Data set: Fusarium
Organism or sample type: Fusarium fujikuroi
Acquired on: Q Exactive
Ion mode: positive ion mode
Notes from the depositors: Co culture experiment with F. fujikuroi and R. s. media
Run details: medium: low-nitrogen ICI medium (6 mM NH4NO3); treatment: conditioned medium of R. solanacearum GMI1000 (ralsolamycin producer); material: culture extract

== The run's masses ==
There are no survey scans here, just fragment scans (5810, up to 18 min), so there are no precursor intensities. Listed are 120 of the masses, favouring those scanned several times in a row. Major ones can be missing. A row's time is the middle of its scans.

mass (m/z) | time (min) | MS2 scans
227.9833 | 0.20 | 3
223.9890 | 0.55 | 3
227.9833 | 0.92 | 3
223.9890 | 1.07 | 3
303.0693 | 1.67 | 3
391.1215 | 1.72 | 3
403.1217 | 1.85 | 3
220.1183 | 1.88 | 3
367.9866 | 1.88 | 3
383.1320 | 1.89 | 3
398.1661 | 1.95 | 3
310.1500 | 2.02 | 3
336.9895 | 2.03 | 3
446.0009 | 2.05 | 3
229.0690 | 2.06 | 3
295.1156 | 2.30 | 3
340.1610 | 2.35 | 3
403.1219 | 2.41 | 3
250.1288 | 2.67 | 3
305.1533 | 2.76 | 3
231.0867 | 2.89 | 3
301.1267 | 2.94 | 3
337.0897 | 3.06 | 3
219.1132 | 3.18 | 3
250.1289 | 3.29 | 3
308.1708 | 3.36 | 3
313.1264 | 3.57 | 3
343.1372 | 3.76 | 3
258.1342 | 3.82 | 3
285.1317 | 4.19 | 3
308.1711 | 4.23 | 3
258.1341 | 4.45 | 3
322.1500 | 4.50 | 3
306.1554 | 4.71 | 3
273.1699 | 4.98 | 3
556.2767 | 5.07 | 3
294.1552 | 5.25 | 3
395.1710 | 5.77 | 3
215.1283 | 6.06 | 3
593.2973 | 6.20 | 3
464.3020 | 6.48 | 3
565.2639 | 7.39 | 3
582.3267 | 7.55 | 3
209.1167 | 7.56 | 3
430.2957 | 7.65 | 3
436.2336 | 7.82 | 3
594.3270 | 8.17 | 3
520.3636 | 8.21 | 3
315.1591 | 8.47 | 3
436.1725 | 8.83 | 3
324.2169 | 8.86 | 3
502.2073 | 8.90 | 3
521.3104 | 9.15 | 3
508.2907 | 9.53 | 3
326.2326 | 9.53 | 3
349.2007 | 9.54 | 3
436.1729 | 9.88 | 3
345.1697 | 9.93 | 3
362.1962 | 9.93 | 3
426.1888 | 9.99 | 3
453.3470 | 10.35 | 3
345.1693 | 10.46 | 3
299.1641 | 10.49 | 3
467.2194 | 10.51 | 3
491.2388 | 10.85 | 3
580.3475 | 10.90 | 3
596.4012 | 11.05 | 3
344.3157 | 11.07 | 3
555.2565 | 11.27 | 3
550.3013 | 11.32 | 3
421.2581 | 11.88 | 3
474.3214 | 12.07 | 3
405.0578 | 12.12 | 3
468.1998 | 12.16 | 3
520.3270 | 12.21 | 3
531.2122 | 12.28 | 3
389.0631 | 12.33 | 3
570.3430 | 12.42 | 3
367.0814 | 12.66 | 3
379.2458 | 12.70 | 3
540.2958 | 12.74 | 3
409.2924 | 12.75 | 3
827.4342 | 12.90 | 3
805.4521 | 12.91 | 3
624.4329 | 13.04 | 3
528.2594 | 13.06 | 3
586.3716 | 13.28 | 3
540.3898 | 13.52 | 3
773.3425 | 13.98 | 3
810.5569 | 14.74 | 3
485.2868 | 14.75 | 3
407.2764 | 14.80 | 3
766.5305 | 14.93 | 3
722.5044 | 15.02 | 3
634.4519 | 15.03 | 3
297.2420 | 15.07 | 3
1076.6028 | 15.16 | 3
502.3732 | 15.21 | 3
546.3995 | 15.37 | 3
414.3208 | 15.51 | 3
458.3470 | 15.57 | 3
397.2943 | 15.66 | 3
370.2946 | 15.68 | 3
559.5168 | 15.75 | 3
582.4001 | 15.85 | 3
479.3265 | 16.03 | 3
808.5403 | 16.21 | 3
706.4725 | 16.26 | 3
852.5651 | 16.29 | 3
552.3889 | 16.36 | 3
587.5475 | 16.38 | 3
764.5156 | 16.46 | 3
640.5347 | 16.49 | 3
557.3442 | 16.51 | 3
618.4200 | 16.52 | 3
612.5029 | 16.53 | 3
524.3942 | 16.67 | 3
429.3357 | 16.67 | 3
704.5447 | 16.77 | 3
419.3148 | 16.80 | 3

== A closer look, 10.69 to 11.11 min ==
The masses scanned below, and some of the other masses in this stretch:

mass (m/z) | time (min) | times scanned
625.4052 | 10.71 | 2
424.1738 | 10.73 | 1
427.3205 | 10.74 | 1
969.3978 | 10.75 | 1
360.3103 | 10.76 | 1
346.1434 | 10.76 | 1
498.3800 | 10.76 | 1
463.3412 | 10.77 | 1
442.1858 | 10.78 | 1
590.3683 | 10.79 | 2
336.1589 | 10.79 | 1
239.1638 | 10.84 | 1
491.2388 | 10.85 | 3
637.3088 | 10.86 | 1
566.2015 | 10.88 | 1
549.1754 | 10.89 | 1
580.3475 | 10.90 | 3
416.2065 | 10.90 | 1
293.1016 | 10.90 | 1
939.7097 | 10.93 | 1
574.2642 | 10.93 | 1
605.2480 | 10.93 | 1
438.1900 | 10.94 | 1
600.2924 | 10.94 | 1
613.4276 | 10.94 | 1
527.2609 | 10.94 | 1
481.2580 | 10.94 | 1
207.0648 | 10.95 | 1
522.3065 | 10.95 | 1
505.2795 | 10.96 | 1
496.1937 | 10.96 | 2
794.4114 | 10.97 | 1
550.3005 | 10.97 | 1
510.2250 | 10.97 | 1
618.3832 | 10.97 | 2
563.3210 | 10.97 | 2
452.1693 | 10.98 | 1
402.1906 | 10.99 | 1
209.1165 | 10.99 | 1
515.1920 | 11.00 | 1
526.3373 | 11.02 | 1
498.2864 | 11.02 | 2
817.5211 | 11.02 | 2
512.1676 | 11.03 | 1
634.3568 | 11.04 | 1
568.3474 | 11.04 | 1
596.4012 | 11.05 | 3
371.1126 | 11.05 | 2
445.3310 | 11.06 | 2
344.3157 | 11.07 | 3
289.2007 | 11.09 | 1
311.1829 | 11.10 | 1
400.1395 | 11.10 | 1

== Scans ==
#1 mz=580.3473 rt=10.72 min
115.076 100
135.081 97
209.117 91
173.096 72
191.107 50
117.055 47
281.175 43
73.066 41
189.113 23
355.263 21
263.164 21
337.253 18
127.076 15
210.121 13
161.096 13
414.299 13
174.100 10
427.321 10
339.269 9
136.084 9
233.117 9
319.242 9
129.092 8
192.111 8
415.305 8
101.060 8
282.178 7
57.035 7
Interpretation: Peaks explained: 281.175 C16H25O4+, 209.117 C12H17O3+, 191.107 C12H15O2+, 173.096 C12H13O+, 117.055 C5H9O3+, 115.076 C6H11O2+. C31H50NO9+; most likely C31H46O9 as [M+NH4]+. No structure assigned. Likely class: Benzene and substituted derivatives.

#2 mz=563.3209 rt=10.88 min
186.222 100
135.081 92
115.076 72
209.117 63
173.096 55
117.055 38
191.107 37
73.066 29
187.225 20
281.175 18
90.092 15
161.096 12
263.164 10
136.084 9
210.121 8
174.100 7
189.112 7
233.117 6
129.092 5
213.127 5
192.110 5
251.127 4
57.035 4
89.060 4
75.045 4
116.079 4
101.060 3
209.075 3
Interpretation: Appears at about the same time as scan 1, and together they fit one molecule, C31H46O9, as [M+NH4]+ there and [M+H]+ here. So this ion is probably C31H47O9+.

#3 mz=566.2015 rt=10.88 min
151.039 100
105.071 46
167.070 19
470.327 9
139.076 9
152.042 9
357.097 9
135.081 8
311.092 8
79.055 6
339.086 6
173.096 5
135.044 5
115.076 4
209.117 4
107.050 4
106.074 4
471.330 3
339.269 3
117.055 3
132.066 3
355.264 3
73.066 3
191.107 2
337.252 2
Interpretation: C28H33NNaO10+; most likely C28H33NO10 as [M+Na]+. No structure assigned. Another ion of the same compound would help confirm this.

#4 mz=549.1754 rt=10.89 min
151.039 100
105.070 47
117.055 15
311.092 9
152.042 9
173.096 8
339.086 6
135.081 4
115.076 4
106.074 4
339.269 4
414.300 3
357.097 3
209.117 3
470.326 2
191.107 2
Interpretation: Fragments: 151.039 C8H7O3+, 117.055 C5H9O3+, 105.070 C8H9+. Ion formula probably C30H29O10+.

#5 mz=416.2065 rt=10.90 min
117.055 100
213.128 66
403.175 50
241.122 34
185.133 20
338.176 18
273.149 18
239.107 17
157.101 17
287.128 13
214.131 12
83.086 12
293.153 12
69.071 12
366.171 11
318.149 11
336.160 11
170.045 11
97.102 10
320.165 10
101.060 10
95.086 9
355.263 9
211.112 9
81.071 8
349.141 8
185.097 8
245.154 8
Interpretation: Assigned ions: 241.122 C16H17O2+, 213.128 C15H17O+, 117.055 C5H9O3+. C23H30NO6+; most likely C23H29NO6 as [M+H]+. No structure assigned.
Ranked candidates for C23H29NO6 [M+H]+:
  0.26 CC=C(C=C(C)C=C(C)C=CC=C(C)C(=O)C1C(=O)NC2(O)CCOC12)C(=O)OC
  0.74 something else

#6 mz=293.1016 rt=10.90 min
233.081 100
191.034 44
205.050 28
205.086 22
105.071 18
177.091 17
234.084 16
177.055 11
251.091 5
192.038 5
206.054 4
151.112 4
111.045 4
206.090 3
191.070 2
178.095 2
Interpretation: C15H17O6+; most likely C15H16O6 as [M+H]+. No structure assigned.

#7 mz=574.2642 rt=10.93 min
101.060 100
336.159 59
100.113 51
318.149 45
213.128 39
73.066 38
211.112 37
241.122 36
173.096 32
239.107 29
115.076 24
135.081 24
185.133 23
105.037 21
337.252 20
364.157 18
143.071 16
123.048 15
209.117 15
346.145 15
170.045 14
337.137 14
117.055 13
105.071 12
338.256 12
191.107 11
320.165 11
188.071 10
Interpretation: Peaks explained: 336.159 C21H22NO3+, 101.060 C5H9O2+, 100.113 C6H14N+. C30H40NO10+; most likely C30H39NO10 as [M+H]+. No structure assigned.

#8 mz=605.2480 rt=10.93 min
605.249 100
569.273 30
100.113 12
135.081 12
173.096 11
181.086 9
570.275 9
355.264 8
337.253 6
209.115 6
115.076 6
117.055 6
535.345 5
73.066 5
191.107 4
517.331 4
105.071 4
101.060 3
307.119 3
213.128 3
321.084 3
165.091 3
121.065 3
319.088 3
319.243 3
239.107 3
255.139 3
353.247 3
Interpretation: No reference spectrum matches. No confident formula. Neutral losses: HCl to 569.273. Fragments with one fitting formula: 117.055 C5H9O3+, 105.071 C8H9+, 101.060 C5H9O2+, 100.113 C6H14N+, 73.066 C4H9O+.

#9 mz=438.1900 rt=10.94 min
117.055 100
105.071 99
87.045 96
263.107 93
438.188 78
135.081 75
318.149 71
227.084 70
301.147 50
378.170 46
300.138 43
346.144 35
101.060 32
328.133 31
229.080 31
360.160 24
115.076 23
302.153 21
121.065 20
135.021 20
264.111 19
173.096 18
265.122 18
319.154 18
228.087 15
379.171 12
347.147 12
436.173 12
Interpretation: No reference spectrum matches. No confident formula. Neutral losses: C2H4O2 to 378.170. Fragments with one fitting formula: 117.055 C5H9O3+, 115.076 C6H11O2+, 105.071 C8H9+, 101.060 C5H9O2+, 87.045 C4H7O2+.

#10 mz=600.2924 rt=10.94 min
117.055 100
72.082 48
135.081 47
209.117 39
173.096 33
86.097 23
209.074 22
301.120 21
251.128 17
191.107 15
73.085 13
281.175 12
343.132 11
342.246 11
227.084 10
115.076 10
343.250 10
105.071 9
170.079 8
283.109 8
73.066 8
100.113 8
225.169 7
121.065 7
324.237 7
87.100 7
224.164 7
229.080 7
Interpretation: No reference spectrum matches. Tentative formulas, best first: C29H47NO10P+, score 0.50. Under C29H47NO10P+: peaks explained: 301.120 C14H22O5P+, 209.117 C12H17O3+, 173.096 C12H13O+, 117.055 C5H9O3+, 86.097 C5H12N+, 72.082 C4H10N+.

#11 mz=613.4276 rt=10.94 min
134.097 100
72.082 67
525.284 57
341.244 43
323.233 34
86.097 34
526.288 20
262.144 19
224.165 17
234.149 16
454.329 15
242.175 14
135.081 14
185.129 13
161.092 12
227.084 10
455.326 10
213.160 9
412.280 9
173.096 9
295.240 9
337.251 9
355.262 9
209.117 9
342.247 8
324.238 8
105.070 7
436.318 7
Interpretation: Assigned product ions: 341.244 C18H33N2O4+, 323.233 C18H31N2O3+, 262.144 C15H20NO3+, 134.097 C9H12N+, 86.097 C5H12N+, 72.082 C4H10N+. C30H57N6O7+; most likely C30H53N5O7 as [M+NH4]+. No structure assigned.
Ranked candidates for C30H53N5O7 [M+NH4]+:
  0.20 Isariin B, CCCCCCC1CC(=O)NCC(=O)NC(C(C)C)C(=O)NC(CC(C)C)C(=O)NC(C)C(=O)NC(C(C)C)C(=O)O1
  0.13 CCCCC(C)C1CC(=O)NCC(=O)NC(C(C)C)C(=O)NC(CC(C)C)C(=O)NC(C)C(=O)NC(C(C)C)C(=O)O1
  0.06 emericellamide D, CCCCCCC(C)C1CC(=O)NCC(=O)NC(C(C)C)C(=O)NC(CC(C)C)C(=O)NC(C)C(=O)NC(C)C(=O)O1
  0.05 CCCCCCC(C)C1OC(=O)CNC(=O)C(C)NC(=O)C(CC(C)C)NC(=O)C(C(C)C)NC(=O)CNC(=O)C1C
  0.05 emericellamide C, CCCCCCCC1OC(=O)C(C)NC(=O)C(C)NC(=O)C(CC(C)C)NC(=O)C(C(C)C)NC(=O)CNC(=O)C1C
  0.51 something else

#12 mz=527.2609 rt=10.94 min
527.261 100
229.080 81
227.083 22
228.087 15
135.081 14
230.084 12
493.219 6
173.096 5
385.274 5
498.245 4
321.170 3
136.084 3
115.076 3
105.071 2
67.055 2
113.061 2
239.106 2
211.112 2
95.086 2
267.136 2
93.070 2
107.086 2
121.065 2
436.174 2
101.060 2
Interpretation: The ion is C28H40NaO8+. Another ion of the same compound would help confirm this.

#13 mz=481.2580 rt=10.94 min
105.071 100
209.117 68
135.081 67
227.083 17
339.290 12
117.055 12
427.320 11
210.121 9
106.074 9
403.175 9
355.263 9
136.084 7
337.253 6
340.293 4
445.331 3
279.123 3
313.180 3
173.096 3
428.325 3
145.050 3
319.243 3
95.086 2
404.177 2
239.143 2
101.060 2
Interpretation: C29H37O6+; most likely C29H36O6 as [M+H]+. No structure assigned. Likely class: Benzene and substituted derivatives.

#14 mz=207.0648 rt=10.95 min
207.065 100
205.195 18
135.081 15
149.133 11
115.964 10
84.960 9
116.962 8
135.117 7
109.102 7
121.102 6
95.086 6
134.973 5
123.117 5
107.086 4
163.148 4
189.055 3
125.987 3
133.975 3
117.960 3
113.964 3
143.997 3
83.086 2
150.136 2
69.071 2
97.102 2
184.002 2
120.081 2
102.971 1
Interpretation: Ion formula probably C11H11O4+. This spectrum alone may not be enough to confirm it.

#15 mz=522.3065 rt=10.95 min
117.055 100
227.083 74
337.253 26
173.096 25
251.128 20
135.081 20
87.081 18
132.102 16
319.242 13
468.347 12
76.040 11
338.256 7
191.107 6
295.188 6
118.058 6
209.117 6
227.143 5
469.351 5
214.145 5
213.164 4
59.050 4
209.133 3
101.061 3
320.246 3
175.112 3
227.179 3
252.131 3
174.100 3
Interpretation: The ion is C28H44NO8+. Another ion of the same compound would help confirm this.

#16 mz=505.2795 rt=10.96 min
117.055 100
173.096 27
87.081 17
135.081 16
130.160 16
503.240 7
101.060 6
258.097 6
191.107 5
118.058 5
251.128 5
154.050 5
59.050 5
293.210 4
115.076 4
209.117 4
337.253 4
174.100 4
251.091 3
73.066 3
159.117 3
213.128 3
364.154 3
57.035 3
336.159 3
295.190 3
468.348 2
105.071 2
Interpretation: Fragment formulas: 173.096 C12H13O+, 117.055 C5H9O3+, 87.081 C5H11O+. C28H41O8+; most likely C28H40O8 as [M+H]+. No structure assigned. Likely class: Benzene and substituted derivatives.

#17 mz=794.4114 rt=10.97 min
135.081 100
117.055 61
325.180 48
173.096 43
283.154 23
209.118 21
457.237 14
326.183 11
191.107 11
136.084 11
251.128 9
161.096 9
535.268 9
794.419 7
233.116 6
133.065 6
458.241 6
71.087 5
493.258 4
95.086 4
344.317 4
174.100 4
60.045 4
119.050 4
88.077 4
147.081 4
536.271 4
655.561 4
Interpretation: Assigned ions: 325.180 C21H25O3+, 283.154 C15H23O5+, 173.096 C12H13O+, 117.055 C5H9O3+. C44H60NO12+; most likely C44H56O12 as [M+NH4]+. No structure assigned.
Ranked candidates for C44H56O12 [M+NH4]+:
  0.12 CC(=O)OCC(O)COc1ccc(C(C)(C)c2ccc(OCC(O)COc3ccc(C(C)(C)c4ccc(OCC(O)COCC(O)CO)cc4)cc3)cc2)cc1 (in silico)
  0.88 something else

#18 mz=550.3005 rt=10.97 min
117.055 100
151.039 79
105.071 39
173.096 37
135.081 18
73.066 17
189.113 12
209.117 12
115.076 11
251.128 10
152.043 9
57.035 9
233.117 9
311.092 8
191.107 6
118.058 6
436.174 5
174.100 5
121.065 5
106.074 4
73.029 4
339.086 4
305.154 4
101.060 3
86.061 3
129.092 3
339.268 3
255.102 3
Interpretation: Assigned ions: 189.113 C9H17O4+, 173.096 C12H13O+, 151.039 C8H7O3+, 117.055 C5H9O3+, 105.071 C8H9+, 73.066 C4H9O+. Ion formula probably C29H44NO9+.

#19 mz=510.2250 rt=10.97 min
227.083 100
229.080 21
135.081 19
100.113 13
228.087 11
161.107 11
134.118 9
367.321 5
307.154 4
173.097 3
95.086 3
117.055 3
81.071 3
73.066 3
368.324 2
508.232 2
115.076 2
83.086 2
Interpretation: Ion formula probably C26H37ClNO7+.

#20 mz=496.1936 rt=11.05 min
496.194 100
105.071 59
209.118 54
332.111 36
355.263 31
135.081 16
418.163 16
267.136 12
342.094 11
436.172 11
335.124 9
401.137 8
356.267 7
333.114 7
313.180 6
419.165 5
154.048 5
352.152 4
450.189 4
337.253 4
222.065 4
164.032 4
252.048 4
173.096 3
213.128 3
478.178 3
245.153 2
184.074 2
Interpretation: Assigned product ions: 209.118 C12H17O3+, 105.071 C8H9+. C25H31NNaO8+; most likely C25H31NO8 as [M+Na]+. No structure assigned.

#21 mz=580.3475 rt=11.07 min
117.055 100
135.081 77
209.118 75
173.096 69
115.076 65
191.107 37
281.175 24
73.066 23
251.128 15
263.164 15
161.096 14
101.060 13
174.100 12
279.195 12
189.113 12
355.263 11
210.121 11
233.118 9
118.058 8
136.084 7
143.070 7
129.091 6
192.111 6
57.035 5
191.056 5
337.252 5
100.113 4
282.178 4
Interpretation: Assigned ions: 209.118 C12H17O3+, 173.096 C12H13O+, 117.055 C5H9O3+, 115.076 C6H11O2+. C31H50NO9+; most likely C31H46O9 as [M+NH4]+. No structure assigned. Likely class: Benzene and substituted derivatives.

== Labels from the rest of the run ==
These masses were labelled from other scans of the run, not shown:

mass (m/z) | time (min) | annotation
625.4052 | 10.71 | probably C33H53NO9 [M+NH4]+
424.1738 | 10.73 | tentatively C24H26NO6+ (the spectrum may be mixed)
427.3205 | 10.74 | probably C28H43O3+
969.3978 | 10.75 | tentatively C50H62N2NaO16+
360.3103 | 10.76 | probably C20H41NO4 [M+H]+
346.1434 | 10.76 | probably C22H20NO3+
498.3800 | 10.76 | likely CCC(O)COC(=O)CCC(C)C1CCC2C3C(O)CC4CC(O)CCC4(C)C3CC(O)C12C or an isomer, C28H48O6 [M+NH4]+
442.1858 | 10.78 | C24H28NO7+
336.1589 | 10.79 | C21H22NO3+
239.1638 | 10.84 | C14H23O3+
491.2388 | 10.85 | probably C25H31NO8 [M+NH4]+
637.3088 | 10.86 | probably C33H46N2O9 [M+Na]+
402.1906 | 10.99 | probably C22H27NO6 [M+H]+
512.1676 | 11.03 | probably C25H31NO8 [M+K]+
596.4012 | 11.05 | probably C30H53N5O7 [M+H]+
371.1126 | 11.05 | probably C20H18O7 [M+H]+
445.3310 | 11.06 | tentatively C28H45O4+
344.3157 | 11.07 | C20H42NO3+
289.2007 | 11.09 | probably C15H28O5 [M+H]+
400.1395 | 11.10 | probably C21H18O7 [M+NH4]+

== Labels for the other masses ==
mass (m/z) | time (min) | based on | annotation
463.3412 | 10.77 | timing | probably [M+H-H2O]+ of the molecule that gives 498.3800 (C28H48O6)
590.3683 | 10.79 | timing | probably [M+H-H2O]+ of the molecule that gives 625.4052 (C33H53NO9)
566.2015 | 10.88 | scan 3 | probably C28H33NO10 [M+Na]+
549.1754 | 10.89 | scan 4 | tentatively C30H29O10+
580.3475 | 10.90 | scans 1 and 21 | probably C31H46O9 [M+NH4]+
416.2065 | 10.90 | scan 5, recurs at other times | probably C23H29NO6 [M+H]+ (perhaps background, or a peak's tail)
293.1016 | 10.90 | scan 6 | probably C15H16O6 [M+H]+
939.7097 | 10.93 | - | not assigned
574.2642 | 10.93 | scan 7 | probably C30H39NO10 [M+H]+
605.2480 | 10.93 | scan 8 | not assigned
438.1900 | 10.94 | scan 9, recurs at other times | not assigned (perhaps background, or a peak's tail)
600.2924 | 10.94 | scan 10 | not assigned
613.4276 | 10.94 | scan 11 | probably C30H53N5O7 [M+NH4]+
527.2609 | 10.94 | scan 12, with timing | probably [M+Na]+ of the molecule that gives 505.2795 (C28H40O8)
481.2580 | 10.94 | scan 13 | probably C29H36O6 [M+H]+
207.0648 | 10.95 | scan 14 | tentatively C11H11O4+
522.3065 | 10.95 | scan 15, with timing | probably [M+NH4]+ of the molecule that gives 505.2795 (C28H40O8)
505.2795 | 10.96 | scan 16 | probably C28H40O8 [M+H]+
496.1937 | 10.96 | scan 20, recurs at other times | probably C25H31NO8 [M+Na]+ (perhaps background, or a peak's tail)
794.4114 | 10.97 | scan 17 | probably C44H56O12 [M+NH4]+
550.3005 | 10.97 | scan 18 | tentatively C29H44NO9+
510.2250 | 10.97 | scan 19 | tentatively C26H37ClNO7+
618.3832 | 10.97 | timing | probably [M+Na]+ of the molecule that gives 613.4276 (C30H53N5O7)
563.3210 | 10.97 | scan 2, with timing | probably [M+H]+ of the molecule that gives 580.3475 (C31H46O9)
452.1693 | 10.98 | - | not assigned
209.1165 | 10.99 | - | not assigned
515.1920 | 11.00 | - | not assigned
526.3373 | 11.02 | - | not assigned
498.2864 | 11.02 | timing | probably [M+NH4]+ of the molecule that gives 481.2580 (C29H36O6)
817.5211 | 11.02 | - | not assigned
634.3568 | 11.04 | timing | probably [M+K]+ of the molecule that gives 596.4012 (C30H53N5O7)
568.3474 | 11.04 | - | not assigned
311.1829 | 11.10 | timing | probably [M+Na]+ of the molecule that gives 289.2007 (C15H28O5)

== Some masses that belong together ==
- At 10.71 min, 2 masses probably come from one molecule, C33H53NO9: 625.4052 [M+NH4]+ and 590.3683 [M+H-H2O]+.
- At 10.76 min, 2 masses probably come from one molecule, likely CCC(O)COC(=O)CCC(C)C1CCC2C3C(O)CC4CC(O)CCC4(C)C3CC(O)C12C or an isomer (C28H48O6): 498.3800 [M+NH4]+ and 463.3412 [M+H-H2O]+.
- At 10.90 min, 2 masses probably come from one molecule, C31H46O9: 580.3475 [M+NH4]+ and 563.3210 [M+H]+.
- At 10.94 min, 2 masses probably come from one molecule, C30H53N5O7: 613.4276 [M+NH4]+ and 618.3832 [M+Na]+.
- At 10.94 min, 2 masses probably come from one molecule, C29H36O6: 481.2580 [M+H]+ and 498.2864 [M+NH4]+.
- At 10.96 min, 3 masses probably come from one molecule, C28H40O8: 505.2795 [M+H]+, 527.2609 [M+Na]+ and 522.3065 [M+NH4]+.
- At 11.05 min, 2 masses probably come from one molecule, C30H53N5O7: 596.4012 [M+H]+ and 634.3568 [M+K]+.
- At 11.09 min, 2 masses probably come from one molecule, C15H28O5: 289.2007 [M+H]+ and 311.1829 [M+Na]+.